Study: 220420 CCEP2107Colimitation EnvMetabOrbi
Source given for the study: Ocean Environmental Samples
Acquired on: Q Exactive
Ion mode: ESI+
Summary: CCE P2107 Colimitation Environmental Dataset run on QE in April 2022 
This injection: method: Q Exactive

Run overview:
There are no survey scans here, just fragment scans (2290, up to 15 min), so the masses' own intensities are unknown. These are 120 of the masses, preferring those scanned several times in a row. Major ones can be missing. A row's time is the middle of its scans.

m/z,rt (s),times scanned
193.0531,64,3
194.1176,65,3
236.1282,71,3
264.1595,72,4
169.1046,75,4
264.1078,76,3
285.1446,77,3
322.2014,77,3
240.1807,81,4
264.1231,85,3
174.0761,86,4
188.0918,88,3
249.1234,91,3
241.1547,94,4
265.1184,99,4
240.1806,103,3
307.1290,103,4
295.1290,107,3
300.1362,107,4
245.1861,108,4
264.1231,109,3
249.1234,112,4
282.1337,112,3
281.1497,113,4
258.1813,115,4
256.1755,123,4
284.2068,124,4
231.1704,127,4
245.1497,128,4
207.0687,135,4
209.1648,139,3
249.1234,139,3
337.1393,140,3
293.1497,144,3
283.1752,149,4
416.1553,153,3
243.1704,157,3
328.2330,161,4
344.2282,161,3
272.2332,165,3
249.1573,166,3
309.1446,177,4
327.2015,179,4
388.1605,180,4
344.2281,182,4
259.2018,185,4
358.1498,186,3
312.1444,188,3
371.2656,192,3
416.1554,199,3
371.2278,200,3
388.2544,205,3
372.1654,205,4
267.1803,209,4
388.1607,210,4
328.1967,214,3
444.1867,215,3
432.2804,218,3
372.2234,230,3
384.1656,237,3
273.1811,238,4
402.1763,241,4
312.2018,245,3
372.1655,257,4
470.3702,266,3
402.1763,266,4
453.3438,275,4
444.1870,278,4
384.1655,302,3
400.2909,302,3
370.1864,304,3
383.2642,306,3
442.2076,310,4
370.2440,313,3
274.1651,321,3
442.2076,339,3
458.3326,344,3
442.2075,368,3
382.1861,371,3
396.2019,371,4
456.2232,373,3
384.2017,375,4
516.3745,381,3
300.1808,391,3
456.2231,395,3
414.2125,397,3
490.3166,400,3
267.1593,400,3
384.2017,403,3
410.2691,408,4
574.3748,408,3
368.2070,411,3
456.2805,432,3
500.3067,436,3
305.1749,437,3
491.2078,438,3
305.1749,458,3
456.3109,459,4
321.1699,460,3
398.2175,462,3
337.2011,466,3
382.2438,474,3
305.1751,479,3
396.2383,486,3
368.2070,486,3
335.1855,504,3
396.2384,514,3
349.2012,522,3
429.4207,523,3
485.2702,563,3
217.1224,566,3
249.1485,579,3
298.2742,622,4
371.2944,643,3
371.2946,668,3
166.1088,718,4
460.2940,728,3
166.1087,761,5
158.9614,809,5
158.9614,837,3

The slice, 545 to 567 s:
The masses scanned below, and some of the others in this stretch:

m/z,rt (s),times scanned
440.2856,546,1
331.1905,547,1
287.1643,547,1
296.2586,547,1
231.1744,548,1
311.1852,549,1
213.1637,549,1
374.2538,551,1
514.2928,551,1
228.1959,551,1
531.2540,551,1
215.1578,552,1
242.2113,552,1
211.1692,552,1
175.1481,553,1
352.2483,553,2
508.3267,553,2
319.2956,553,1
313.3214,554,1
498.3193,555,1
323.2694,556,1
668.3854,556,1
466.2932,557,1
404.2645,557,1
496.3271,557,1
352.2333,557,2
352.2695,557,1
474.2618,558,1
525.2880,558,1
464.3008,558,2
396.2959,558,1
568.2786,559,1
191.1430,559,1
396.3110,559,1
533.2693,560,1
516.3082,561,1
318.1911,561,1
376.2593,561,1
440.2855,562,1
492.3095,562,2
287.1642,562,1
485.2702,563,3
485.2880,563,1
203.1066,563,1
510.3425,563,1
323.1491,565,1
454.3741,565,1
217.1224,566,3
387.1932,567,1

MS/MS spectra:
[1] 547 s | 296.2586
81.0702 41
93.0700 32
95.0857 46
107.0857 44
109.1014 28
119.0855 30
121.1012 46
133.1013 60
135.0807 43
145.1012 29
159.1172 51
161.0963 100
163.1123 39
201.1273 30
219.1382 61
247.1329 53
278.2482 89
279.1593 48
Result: Best ion formula, uncertain: C18H34NO2+. (p = 0.85).
Peak assignments: 278.2482 C18H32NO+ loss of H2O | 161.0963 C11H13O+ | 159.1172 C12H15+ | 145.1012 C11H13+ | 135.0807 C9H11O+ | 133.1013 C10H13+ | 121.1012 C9H13+ loss of C9H21NO2 | 119.0855 C9H11+ | 109.1014 C8H13+ loss of C10H21NO2 | 107.0857 C8H11+ loss of C10H23NO2 | 95.0857 C7H11+ | 93.0700 C7H9+ | 81.0702 C6H9+

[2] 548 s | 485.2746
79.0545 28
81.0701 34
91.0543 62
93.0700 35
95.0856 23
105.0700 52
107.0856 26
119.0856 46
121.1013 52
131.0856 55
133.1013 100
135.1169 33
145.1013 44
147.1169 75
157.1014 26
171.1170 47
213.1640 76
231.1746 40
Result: A weak lead: MGMG 16:4, C25H40O9, [M+H]+. (p = 0.60).
Peak assignments: 231.1746 C16H23O+ | 213.1640 C16H21+ | 171.1170 C13H15+ | 157.1014 C12H13+ | 147.1169 C11H15+ | 145.1013 C11H13+ | 135.1169 C10H15+ | 133.1013 C10H13+ | 131.0856 C10H11+ | 121.1013 C9H13+ | 119.0856 C9H11+ | 107.0856 C8H11+ | 105.0700 C8H9+ | 95.0856 C7H11+ | 93.0700 C7H9+ | 91.0543 C7H7+ | 81.0701 C6H9+ | 79.0545 C6H7+

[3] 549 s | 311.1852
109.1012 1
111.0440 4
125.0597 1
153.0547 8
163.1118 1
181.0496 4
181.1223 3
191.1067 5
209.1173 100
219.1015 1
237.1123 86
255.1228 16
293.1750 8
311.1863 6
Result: Likely formula C17H26O5 ([M+H]+, ion C17H27O5+). (p = 0.83).
Peak assignments: 311.1863 C17H27O5+ (precursor) | 293.1750 C17H25O4+ loss of H2O | 255.1228 C13H19O5+ loss of C4H8 | 237.1123 C13H17O4+ loss of C4H10O | 209.1173 C12H17O3+ loss of C5H10O2 | 191.1067 C12H15O2+ loss of C5H12O3 | 181.0496 C9H9O4+ loss of C8H18O | 153.0547 C8H9O3+ loss of C9H18O2

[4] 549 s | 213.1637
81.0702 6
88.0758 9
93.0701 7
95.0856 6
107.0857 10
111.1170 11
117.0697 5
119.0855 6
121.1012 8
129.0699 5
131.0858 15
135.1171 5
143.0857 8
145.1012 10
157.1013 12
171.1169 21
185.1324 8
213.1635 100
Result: The ion is C16H21+. (p = 1.00).
Peak assignments: 213.1635 C16H21+ (precursor) | 185.1324 C14H17+ loss of C2H4 | 171.1169 C13H15+ loss of C3H6 | 157.1013 C12H13+ loss of C4H8 | 145.1012 C11H13+ loss of C5H8 | 143.0857 C11H11+ loss of C5H10 | 135.1171 C10H15+ loss of C6H6 | 131.0858 C10H11+ loss of C6H10 | 129.0699 C10H9+ loss of C6H12 | 121.1012 C9H13+ loss of C7H8 | 119.0855 C9H11+ loss of C7H10 | 117.0697 C9H9+ loss of C7H12 | 111.1170 C8H15+ loss of C8H6 | 107.0857 C8H11+ loss of C8H10 | 95.0856 C7H11+ loss of C9H10 | 93.0701 C7H9+ loss of C9H12 | 81.0702 C6H9+ loss of C10H12

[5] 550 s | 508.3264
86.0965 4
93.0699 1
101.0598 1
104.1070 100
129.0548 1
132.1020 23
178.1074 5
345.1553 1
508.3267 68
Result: [M+H]+ of C28H45NO7; probably CCC=CCC=CCC=CCC=CCC=CCC(=O)OCC(O)COC(OCC[N+](C)(C)C)C(=O)[O-] or a near isomer. (p = 0.71).
Peak assignments: 508.3267 C28H46NO7+ (precursor) | 178.1074 C7H16NO4+ | 132.1020 C6H14NO2+ | 104.1070 C5H14NO+ | 86.0965 C5H12N+

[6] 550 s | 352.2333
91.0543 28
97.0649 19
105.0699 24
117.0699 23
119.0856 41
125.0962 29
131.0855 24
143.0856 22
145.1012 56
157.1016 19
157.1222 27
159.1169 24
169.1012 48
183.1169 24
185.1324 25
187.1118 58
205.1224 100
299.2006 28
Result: Likely formula C16H30O7 ([M+NH4]+, ion C16H34NO7+). This scan alone may not settle the call. (p = 0.93).
Peak assignments: 205.1224 C13H17O2+ | 187.1118 C13H15O+ | 185.1324 C14H17+ | 183.1169 C14H15+ | 169.1012 C13H13+ | 159.1169 C12H15+ | 157.1222 C9H17O2+ loss of C7H17NO5 | 157.1016 C12H13+ | 145.1012 C11H13+ | 143.0856 C11H11+ | 131.0855 C10H11+ | 125.0962 C8H13O+ | 119.0856 C9H11+ | 117.0699 C9H9+ | 105.0699 C8H9+ | 97.0649 C6H9O+ | 91.0543 C7H7+

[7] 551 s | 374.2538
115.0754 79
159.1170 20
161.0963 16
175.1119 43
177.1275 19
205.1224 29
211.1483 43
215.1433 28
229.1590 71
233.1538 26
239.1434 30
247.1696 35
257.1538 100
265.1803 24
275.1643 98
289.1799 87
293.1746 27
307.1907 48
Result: Likely formula C19H32O6 ([M+NH4]+, ion C19H36NO6+). (p = 0.97).
Peak assignments: 307.1907 C18H27O4+ | 293.1746 C17H25O4+ | 289.1799 C18H25O3+ | 275.1643 C17H23O3+ | 265.1803 C16H25O3+ | 257.1538 C17H21O2+ | 247.1696 C16H23O2+ | 229.1590 C16H21O+ | 211.1483 C16H19+ | 205.1224 C13H17O2+ | 177.1275 C12H17O+ | 175.1119 C12H15O+ | 161.0963 C11H13O+ | 159.1170 C12H15+ | 115.0754 C6H11O2+

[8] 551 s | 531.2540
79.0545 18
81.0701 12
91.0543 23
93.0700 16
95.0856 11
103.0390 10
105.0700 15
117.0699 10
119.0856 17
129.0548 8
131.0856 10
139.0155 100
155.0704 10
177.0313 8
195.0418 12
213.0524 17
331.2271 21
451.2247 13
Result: By mass alone: 155.0704 C8H11O3+, 131.0856 C10H11+, 129.0548 C6H9O3+, 119.0856 C9H11+, 117.0699 C9H9+, 105.0700 C8H9+, 103.0390 C4H7O3+, 95.0856 C7H11+, 93.0700 C7H9+, 91.0543 C7H7+, 81.0701 C6H9+, 79.0545 C6H7+. Possible markers: 91.0543 (benzyl or tropylium). Formula candidates: C26H44O7PS+ 0.10.

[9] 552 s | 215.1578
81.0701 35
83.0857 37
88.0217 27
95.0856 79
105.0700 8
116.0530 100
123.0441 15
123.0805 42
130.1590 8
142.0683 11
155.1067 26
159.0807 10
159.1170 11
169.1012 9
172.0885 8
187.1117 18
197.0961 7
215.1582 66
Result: Likely formula C11H22N2S ([M+H]+, ion C11H23N2S+). (p = 0.96).
Peak assignments: 215.1582 C11H23N2S+ (precursor) | 142.0683 C7H12NS+ loss of C4H11N | 130.1590 C8H20N+ loss of C3H3NS | 116.0530 C5H10NS+ loss of C6H13N | 105.0700 C8H9+ | 95.0856 C7H11+ loss of C4H12N2S | 88.0217 C3H6NS+ loss of C8H17N | 83.0857 C6H11+ loss of C5H12N2S | 81.0701 C6H9+ loss of C5H14N2S

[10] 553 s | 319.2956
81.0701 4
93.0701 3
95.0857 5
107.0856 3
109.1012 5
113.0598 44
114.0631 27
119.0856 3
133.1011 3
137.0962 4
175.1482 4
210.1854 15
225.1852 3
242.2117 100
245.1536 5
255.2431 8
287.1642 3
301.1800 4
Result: By mass alone: 113.0598 C6H9O2+, 109.1012 C8H13+, 95.0857 C7H11+.

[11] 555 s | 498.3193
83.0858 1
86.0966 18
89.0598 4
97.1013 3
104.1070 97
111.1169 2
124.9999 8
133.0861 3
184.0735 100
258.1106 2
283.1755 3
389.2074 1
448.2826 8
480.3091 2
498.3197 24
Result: A weak lead: LPC 15:0;O, C23H48NO8P, [M+H]+. (p = 0.88).
Peak assignments: 498.3197 C23H49NO8P+ (precursor) | 448.2826 C22H43NO6P+ | 184.0735 C5H15NO4P+ | 124.9999 C2H6O4P+ | 104.1070 C5H14NO+ | 86.0966 C5H12N+

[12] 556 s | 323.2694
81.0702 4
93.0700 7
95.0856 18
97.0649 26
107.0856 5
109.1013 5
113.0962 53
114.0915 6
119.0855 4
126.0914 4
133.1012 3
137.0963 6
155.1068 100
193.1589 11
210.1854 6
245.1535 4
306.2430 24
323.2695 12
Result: Best ion formula, uncertain: C19H35N2O2+. (p = 0.87).
Peak assignments: 323.2695 C19H35N2O2+ (precursor) | 306.2430 C19H32NO2+ loss of NH3 | 210.1854 C13H24NO+ loss of C6H11NO | 193.1589 C13H21O+ loss of C6H14N2O | 155.1068 C9H15O2+ loss of C10H20N2 | 137.0963 C9H13O+ loss of C10H22N2O | 114.0915 C6H12NO+ | 113.0962 C7H13O+ | 109.1013 C8H13+ | 107.0856 C8H11+ | 97.0649 C6H9O+ | 95.0856 C7H11+ | 93.0700 C7H9+

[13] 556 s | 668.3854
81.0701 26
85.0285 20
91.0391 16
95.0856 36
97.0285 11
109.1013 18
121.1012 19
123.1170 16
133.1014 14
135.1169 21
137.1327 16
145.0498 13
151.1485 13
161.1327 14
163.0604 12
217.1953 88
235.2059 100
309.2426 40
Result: Best ion formula, uncertain: C31H58NO14+.
Peak assignments: 309.2426 C19H33O3+ | 235.2059 C16H27O+ | 217.1953 C16H25+ | 163.0604 C6H11O5+ | 161.1327 C12H17+ | 151.1485 C11H19+ | 145.0498 C6H9O4+ | 137.1327 C10H17+ | 135.1169 C10H15+ | 133.1014 C10H13+ | 123.1170 C9H15+ | 121.1012 C9H13+ | 109.1013 C8H13+ | 97.0285 C5H5O2+ | 95.0856 C7H11+ | 91.0391 C3H7O3+ | 85.0285 C4H5O2+ | 81.0701 C6H9+

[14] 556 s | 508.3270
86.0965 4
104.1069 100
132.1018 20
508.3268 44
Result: [M+H]+ of C28H45NO7; probably CCC=CCC=CCC=CCC=CCC=CCC(=O)OCC(O)COC(OCC[N+](C)(C)C)C(=O)[O-] or a near isomer. (p = 0.71).
Peak assignments: 508.3268 C28H46NO7+ (precursor) | 132.1018 C6H14NO2+ | 104.1069 C5H14NO+

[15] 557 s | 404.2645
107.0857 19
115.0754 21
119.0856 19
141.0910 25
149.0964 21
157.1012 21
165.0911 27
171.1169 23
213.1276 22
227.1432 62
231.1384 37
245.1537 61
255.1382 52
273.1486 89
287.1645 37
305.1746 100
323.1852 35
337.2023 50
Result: Best ion formula, uncertain: C20H38NO7+. (p = 0.56).
Peak assignments: 323.1852 C18H27O5+ | 305.1746 C18H25O4+ | 287.1645 C18H23O3+ | 273.1486 C17H21O3+ | 213.1276 C15H17O+ | 171.1169 C13H15+ | 165.0911 C10H13O2+ | 157.1012 C12H13+ | 149.0964 C10H13O+ | 141.0910 C8H13O2+ | 119.0856 C9H11+ | 115.0754 C6H11O2+ | 107.0857 C8H11+
Candidates for C20H34O7 [M+NH4]+, with the chance of each: Trimethyl 4-hydroxy-4,5-dicarboxy-14-pentadecenoate, C=CCCCCCCCCC(C(=O)OC)C(O)(CCC(=O)OC)C(=O)OC 0.29 | none of these 0.71

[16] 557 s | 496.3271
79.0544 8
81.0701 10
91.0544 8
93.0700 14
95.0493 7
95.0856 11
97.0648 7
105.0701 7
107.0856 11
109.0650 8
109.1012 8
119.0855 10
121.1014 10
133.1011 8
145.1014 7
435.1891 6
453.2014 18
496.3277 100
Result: Best ion formula, uncertain: C27H46NO7+. (p = 0.81).
Peak assignments: 496.3277 C27H46NO7+ (precursor) | 145.1014 C11H13+ | 133.1011 C10H13+ | 121.1014 C9H13+ | 119.0855 C9H11+ | 109.1012 C8H13+ | 109.0650 C7H9O+ | 107.0856 C8H11+ | 105.0701 C8H9+ | 97.0648 C6H9O+ | 95.0856 C7H11+ | 95.0493 C6H7O+ | 93.0700 C7H9+ | 91.0544 C7H7+ | 81.0701 C6H9+ | 79.0544 C6H7+

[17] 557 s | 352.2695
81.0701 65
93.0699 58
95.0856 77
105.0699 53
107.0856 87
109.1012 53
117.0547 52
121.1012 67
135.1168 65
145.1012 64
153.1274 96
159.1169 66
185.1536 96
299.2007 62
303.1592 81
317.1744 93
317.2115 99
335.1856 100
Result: The ion is C17H38NO6+. (p = 0.99).
Peak assignments: 185.1536 C11H21O2+ | 159.1169 C12H15+ | 153.1274 C10H17O+ | 145.1012 C11H13+ | 135.1168 C10H15+ | 121.1012 C9H13+ | 117.0547 C5H9O3+ | 109.1012 C8H13+ | 107.0856 C8H11+ | 105.0699 C8H9+ | 95.0856 C7H11+ | 93.0699 C7H9+ | 81.0701 C6H9+

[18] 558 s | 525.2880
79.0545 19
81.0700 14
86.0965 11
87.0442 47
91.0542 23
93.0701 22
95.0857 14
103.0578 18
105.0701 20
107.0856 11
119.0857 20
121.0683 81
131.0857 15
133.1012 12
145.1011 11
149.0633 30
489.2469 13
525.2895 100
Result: By mass alone: 145.1011 C11H13+, 133.1012 C10H13+, 131.0857 C10H11+, 119.0857 C9H11+, 107.0856 C8H11+, 105.0701 C8H9+, 95.0857 C7H11+, 93.0701 C7H9+, 91.0542 C7H7+, 87.0442 C4H7O2+, 86.0965 C5H12N+, 81.0700 C6H9+, 79.0545 C6H7+. Possible markers: 91.0542 (benzyl or tropylium).

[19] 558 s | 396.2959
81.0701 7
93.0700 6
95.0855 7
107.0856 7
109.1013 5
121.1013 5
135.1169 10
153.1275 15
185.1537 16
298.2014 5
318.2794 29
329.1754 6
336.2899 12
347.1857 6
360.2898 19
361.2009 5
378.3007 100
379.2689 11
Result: The ion is C19H42NO7+. This scan alone may not settle the call.

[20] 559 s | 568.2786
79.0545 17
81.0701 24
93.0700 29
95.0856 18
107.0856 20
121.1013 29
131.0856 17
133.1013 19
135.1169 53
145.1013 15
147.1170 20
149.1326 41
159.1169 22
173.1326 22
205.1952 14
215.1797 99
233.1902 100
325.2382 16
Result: A weak lead: SQMG 16:3, C25H42O11S, [M+NH4]+. (p = 0.73).
Peak assignments: 325.2382 C19H33O4+ | 233.1902 C16H25O+ | 215.1797 C16H23+ | 205.1952 C15H25+ | 173.1326 C13H17+ | 159.1169 C12H15+ | 149.1326 C11H17+ | 147.1170 C11H15+ | 145.1013 C11H13+ | 135.1169 C10H15+ | 133.1013 C10H13+ | 131.0856 C10H11+ | 121.1013 C9H13+ | 107.0856 C8H11+ | 95.0856 C7H11+ | 93.0700 C7H9+ | 81.0701 C6H9+ | 79.0545 C6H7+

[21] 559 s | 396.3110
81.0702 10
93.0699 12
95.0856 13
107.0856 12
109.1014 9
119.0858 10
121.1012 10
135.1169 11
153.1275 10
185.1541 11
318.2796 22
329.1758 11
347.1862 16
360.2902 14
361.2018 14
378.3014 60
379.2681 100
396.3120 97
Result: The ion is C23H42NO4+. (p = 0.91).
Peak assignments: 396.3120 C23H42NO4+ (precursor) | 378.3014 C23H40NO3+ loss of H2O | 360.2902 C23H38NO2+ loss of 2 H2O | 318.2796 C21H36NO+ loss of C2H6O3 | 185.1541 C11H21O2+ | 153.1275 C10H17O+ | 135.1169 C10H15+ | 121.1012 C9H13+ | 119.0858 C9H11+ | 109.1014 C8H13+ | 107.0856 C8H11+ | 95.0856 C7H11+ | 93.0699 C7H9+ | 81.0702 C6H9+

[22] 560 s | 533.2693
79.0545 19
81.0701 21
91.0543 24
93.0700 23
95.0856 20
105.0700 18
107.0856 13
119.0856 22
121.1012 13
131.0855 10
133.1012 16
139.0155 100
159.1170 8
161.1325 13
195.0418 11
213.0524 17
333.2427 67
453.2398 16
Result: By mass alone: 161.1325 C12H17+, 159.1170 C12H15+, 133.1012 C10H13+, 131.0855 C10H11+, 121.1012 C9H13+, 119.0856 C9H11+, 107.0856 C8H11+, 105.0700 C8H9+, 95.0856 C7H11+, 93.0700 C7H9+, 91.0543 C7H7+, 81.0701 C6H9+, 79.0545 C6H7+. Possible markers: 91.0543 (benzyl or tropylium).

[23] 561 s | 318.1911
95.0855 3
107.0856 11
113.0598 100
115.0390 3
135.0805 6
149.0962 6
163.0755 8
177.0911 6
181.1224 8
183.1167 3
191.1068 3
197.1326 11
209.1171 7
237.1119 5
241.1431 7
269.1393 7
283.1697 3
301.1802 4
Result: Likely formula C15H24O6 ([M+NH4]+, ion C15H28NO6+). (p = 0.92).
Peak assignments: 269.1393 C14H21O5+ | 241.1431 C13H21O4+ loss of C2H7NO2 | 237.1119 C13H17O4+ | 209.1171 C12H17O3+ | 181.1224 C11H17O2+ loss of C4H11NO4 | 163.0755 C10H11O2+ | 149.0962 C10H13O+ | 135.0805 C9H11O+ | 113.0598 C6H9O2+ | 107.0856 C8H11+

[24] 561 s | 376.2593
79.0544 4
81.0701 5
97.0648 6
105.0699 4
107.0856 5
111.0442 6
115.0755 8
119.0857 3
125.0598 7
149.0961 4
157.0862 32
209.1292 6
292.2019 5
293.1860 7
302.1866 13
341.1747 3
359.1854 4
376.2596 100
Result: Likely formula C21H33N3O3 ([M+H]+, ion C21H34N3O3+). This scan alone may not settle the call. (p = 0.87).
Peak assignments: 376.2596 C21H34N3O3+ (precursor) | 302.1866 C17H24N3O2+ loss of C4H10O | 293.1860 C16H25N2O3+ loss of C5H9N | 292.2019 C16H26N3O2+ loss of C5H8O | 209.1292 C11H17N2O2+ loss of C10H17NO | 157.0862 C8H13O3+ | 149.0961 C10H13O+ | 125.0598 C7H9O2+ | 119.0857 C9H11+ | 115.0755 C6H11O2+ | 111.0442 C6H7O2+ | 107.0856 C8H11+ | 105.0699 C8H9+ | 97.0648 C6H9O+ | 81.0701 C6H9+ | 79.0544 C6H7+
Candidates for C21H33N3O3 [M+H]+, with the chance of each: CC(C)(C)C(=O)Nc1cc(NC(=O)C(C)(C)C)cc(NC(=O)C(C)(C)C)c1 0.13 | none of these 0.87

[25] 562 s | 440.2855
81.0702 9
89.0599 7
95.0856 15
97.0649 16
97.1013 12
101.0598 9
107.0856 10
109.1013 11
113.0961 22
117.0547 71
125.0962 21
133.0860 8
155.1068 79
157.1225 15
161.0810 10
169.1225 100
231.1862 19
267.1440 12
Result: Likely formula C20H38O9 ([M+NH4]+, ion C20H42NO9+). (p = 0.97).
Peak assignments: 267.1440 C11H23O7+ loss of C9H19NO2 | 169.1225 C10H17O2+ | 161.0810 C7H13O4+ | 157.1225 C9H17O2+ | 155.1068 C9H15O2+ | 133.0860 C6H13O3+ | 125.0962 C8H13O+ | 117.0547 C5H9O3+ | 113.0961 C7H13O+ | 109.1013 C8H13+ | 107.0856 C8H11+ | 101.0598 C5H9O2+ | 97.1013 C7H13+ | 97.0649 C6H9O+ | 95.0856 C7H11+ | 89.0599 C4H9O2+ | 81.0702 C6H9+

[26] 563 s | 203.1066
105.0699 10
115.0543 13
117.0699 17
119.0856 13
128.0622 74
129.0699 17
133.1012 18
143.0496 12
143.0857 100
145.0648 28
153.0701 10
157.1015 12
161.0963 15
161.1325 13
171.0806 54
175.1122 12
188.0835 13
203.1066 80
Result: The ion is C13H15O2+. (p = 1.00).
Peak assignments: 203.1066 C13H15O2+ (precursor) | 188.0835 C12H12O2+• | 175.1122 C12H15O+ loss of CO | 171.0806 C12H11O+ loss of CH4O | 161.0963 C11H13O+ loss of C2H2O | 157.1015 C12H13+ loss of CH2O2 | 153.0701 C12H9+ | 145.0648 C10H9O+ loss of C3H6O | 143.0857 C11H11+ loss of C2H4O2 | 143.0496 C10H7O+ loss of C3H8O | 133.1012 C10H13+ loss of C3H2O2 | 129.0699 C10H9+ loss of C3H6O2 | 128.0622 C10H8+• | 119.0856 C9H11+ loss of C4H4O2 | 117.0699 C9H9+ loss of C4H6O2 | 115.0543 C9H7+ loss of C4H8O2 | 105.0699 C8H9+ loss of C5H6O2

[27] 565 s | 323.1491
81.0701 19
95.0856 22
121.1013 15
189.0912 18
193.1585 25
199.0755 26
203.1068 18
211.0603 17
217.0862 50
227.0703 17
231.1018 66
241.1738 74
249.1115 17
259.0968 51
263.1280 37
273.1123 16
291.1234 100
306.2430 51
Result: The ion is C17H23O6+. (p = 1.00).
Peak assignments: 291.1234 C16H19O5+ loss of CH4O | 273.1123 C16H17O4+ | 263.1280 C15H19O4+ loss of C2H4O2 | 259.0968 C15H15O4+ | 249.1115 C14H17O4+ loss of C3H6O2 | 231.1018 C14H15O3+ loss of C3H8O3 | 227.0703 C14H11O3+ | 217.0862 C13H13O3+ loss of C4H10O3 | 211.0603 C10H11O5+ loss of C7H12O | 203.1068 C13H15O2+ loss of C4H8O4 | 193.1585 C13H21O+ loss of C4H2O5 | 189.0912 C12H13O2+ loss of C5H10O4 | 121.1013 C9H13+ | 95.0856 C7H11+ | 81.0701 C6H9+

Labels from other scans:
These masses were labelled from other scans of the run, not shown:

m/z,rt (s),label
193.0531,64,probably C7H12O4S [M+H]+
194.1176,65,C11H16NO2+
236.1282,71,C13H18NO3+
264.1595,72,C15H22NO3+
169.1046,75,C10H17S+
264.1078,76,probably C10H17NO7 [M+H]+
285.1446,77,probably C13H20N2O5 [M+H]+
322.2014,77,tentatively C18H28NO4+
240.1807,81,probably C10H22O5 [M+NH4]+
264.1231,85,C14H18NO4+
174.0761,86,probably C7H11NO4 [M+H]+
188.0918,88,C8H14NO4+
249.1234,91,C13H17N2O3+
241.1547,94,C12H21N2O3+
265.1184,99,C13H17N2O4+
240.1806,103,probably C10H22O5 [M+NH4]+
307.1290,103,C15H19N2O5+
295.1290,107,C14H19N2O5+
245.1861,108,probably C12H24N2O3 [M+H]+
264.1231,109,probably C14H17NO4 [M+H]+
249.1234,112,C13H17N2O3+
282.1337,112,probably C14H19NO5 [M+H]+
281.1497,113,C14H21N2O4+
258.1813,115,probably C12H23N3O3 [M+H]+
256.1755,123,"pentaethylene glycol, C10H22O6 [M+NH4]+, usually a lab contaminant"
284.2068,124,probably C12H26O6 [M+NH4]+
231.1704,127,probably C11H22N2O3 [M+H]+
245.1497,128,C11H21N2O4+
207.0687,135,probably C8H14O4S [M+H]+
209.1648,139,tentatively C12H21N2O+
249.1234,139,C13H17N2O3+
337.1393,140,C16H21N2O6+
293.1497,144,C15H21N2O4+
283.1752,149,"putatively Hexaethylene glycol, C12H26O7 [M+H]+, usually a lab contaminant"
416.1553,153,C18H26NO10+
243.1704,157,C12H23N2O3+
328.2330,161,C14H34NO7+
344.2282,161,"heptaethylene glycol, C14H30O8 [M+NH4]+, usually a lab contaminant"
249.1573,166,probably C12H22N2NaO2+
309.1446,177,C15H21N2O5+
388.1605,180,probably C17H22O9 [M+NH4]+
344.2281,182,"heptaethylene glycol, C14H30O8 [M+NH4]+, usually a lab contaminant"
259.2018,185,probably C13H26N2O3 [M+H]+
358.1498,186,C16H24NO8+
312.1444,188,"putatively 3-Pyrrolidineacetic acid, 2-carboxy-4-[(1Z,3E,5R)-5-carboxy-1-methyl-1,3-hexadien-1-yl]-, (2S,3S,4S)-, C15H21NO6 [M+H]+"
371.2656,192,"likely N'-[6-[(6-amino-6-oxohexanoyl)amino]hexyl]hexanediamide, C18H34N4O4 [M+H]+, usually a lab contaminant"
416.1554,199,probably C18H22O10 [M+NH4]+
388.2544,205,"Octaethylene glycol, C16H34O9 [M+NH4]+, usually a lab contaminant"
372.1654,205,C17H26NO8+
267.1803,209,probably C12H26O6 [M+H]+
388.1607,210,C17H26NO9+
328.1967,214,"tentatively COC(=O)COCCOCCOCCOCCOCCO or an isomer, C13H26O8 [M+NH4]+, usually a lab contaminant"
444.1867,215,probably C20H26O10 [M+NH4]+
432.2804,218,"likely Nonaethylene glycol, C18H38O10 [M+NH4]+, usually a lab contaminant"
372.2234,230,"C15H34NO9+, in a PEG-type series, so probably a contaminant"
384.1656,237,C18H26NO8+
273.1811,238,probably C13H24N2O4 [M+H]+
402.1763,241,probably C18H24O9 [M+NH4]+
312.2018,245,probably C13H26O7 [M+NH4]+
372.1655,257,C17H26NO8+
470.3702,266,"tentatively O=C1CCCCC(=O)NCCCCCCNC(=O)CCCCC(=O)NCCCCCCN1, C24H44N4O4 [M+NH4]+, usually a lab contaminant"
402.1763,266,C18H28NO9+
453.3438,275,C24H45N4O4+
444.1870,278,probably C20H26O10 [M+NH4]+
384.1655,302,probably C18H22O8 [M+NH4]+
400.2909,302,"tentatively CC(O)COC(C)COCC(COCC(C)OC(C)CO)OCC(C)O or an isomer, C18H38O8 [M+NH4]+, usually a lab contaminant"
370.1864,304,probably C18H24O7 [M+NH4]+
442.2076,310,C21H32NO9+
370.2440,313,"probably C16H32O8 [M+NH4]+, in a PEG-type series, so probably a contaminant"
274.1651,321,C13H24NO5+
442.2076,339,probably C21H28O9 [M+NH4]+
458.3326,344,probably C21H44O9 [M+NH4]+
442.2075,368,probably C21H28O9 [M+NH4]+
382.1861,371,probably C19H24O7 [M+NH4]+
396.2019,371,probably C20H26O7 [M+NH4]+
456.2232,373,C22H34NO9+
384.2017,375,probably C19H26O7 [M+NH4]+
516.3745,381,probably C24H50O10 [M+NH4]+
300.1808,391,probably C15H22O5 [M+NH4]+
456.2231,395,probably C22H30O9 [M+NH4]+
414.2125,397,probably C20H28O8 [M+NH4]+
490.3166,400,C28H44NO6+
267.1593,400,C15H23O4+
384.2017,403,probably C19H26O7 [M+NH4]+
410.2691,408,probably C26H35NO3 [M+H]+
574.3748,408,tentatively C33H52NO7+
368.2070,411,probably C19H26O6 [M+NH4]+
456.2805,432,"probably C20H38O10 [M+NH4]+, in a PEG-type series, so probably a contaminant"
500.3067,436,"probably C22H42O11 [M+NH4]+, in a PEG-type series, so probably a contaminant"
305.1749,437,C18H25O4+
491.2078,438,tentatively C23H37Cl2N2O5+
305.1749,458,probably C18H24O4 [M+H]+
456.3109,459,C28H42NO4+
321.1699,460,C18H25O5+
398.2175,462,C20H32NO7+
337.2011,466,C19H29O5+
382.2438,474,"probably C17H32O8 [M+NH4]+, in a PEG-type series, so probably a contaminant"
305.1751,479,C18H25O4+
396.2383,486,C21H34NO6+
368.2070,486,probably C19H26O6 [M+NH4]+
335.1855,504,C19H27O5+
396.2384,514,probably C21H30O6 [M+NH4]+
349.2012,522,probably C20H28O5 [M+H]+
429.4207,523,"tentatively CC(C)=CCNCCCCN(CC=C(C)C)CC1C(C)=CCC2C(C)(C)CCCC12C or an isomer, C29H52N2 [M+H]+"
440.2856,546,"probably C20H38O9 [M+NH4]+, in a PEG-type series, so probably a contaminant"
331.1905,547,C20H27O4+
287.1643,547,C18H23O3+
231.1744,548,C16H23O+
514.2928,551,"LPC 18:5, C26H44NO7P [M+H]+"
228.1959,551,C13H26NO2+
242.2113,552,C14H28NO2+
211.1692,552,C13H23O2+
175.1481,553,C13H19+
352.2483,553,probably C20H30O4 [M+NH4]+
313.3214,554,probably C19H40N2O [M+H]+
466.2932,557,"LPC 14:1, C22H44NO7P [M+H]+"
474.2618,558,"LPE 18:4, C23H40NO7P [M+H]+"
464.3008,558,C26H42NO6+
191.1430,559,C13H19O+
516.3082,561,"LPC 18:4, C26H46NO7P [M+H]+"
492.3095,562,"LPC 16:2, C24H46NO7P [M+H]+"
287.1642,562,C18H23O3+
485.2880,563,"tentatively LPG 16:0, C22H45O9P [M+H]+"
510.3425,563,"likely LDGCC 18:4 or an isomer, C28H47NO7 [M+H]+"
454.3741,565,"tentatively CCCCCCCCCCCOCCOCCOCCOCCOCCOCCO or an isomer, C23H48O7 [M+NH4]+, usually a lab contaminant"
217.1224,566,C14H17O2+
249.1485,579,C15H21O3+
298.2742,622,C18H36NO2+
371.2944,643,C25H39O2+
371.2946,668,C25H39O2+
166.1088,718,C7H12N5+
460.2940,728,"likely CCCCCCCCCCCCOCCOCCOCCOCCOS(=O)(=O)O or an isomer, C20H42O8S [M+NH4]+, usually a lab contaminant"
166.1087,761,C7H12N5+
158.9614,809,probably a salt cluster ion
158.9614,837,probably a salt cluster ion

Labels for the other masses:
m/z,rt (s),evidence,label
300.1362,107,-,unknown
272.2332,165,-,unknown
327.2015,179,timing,"probably [M+H]+ of the molecule that gives 344.2281 (heptaethylene glycol), usually a lab contaminant"
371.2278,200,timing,"probably [M+H]+ of the molecule that gives 388.2544 (Octaethylene glycol), usually a lab contaminant"
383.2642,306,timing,"probably [M+H]+ of the molecule that gives 400.2909 (tentatively CC(O)COC(C)COCC(COCC(C)OC(C)CO)OCC(C)O or an isomer), usually a lab contaminant"
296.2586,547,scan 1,tentatively C18H34NO2+
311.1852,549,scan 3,probably C17H26O5 [M+H]+
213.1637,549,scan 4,C16H21+
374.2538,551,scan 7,probably C19H32O6 [M+NH4]+
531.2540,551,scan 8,unknown
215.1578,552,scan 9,probably C11H22N2S [M+H]+
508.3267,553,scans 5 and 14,"likely CCC=CCC=CCC=CCC=CCC=CCC(=O)OCC(O)COC(OCC[N+](C)(C)C)C(=O)[O-] or an isomer, C28H45NO7 [M+H]+"
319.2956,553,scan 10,unknown
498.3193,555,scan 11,"tentatively LPC 15:0;O, C23H48NO8P [M+H]+"
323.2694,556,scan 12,tentatively C19H35N2O2+
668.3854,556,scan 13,tentatively C31H58NO14+
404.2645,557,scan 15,tentatively C20H38NO7+
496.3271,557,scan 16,tentatively C27H46NO7+
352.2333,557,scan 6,"probably C16H30O7 [M+NH4]+, in a PEG-type series, so probably a contaminant"
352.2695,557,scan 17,C17H38NO6+
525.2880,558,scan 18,unknown
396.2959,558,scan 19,probably C19H42NO7+
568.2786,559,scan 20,"tentatively SQMG 16:3, C25H42O11S [M+NH4]+"
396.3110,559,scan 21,C23H42NO4+
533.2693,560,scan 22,unknown
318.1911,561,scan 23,probably C15H24O6 [M+NH4]+
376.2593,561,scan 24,probably C21H33N3O3 [M+H]+
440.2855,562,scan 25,probably C20H38O9 [M+NH4]+
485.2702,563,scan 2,"tentatively MGMG 16:4, C25H40O9 [M+H]+"
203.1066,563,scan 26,C13H15O2+
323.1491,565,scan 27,C17H23O6+
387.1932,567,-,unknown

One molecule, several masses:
- At 182 s, 2 masses probably come from one molecule, heptaethylene glycol (C14H30O8), usually a lab contaminant: 344.2281 [M+NH4]+ and 327.2015 [M+H]+.
- At 205 s, 2 masses probably come from one molecule, Octaethylene glycol (C16H34O9), usually a lab contaminant: 388.2544 [M+NH4]+ and 371.2278 [M+H]+.
- At 302 s, 2 masses probably come from one molecule, tentatively CC(O)COC(C)COCC(COCC(C)OC(C)CO)OCC(C)O or an isomer (C18H38O8), usually a lab contaminant: 400.2909 [M+NH4]+ and 383.2642 [M+H]+.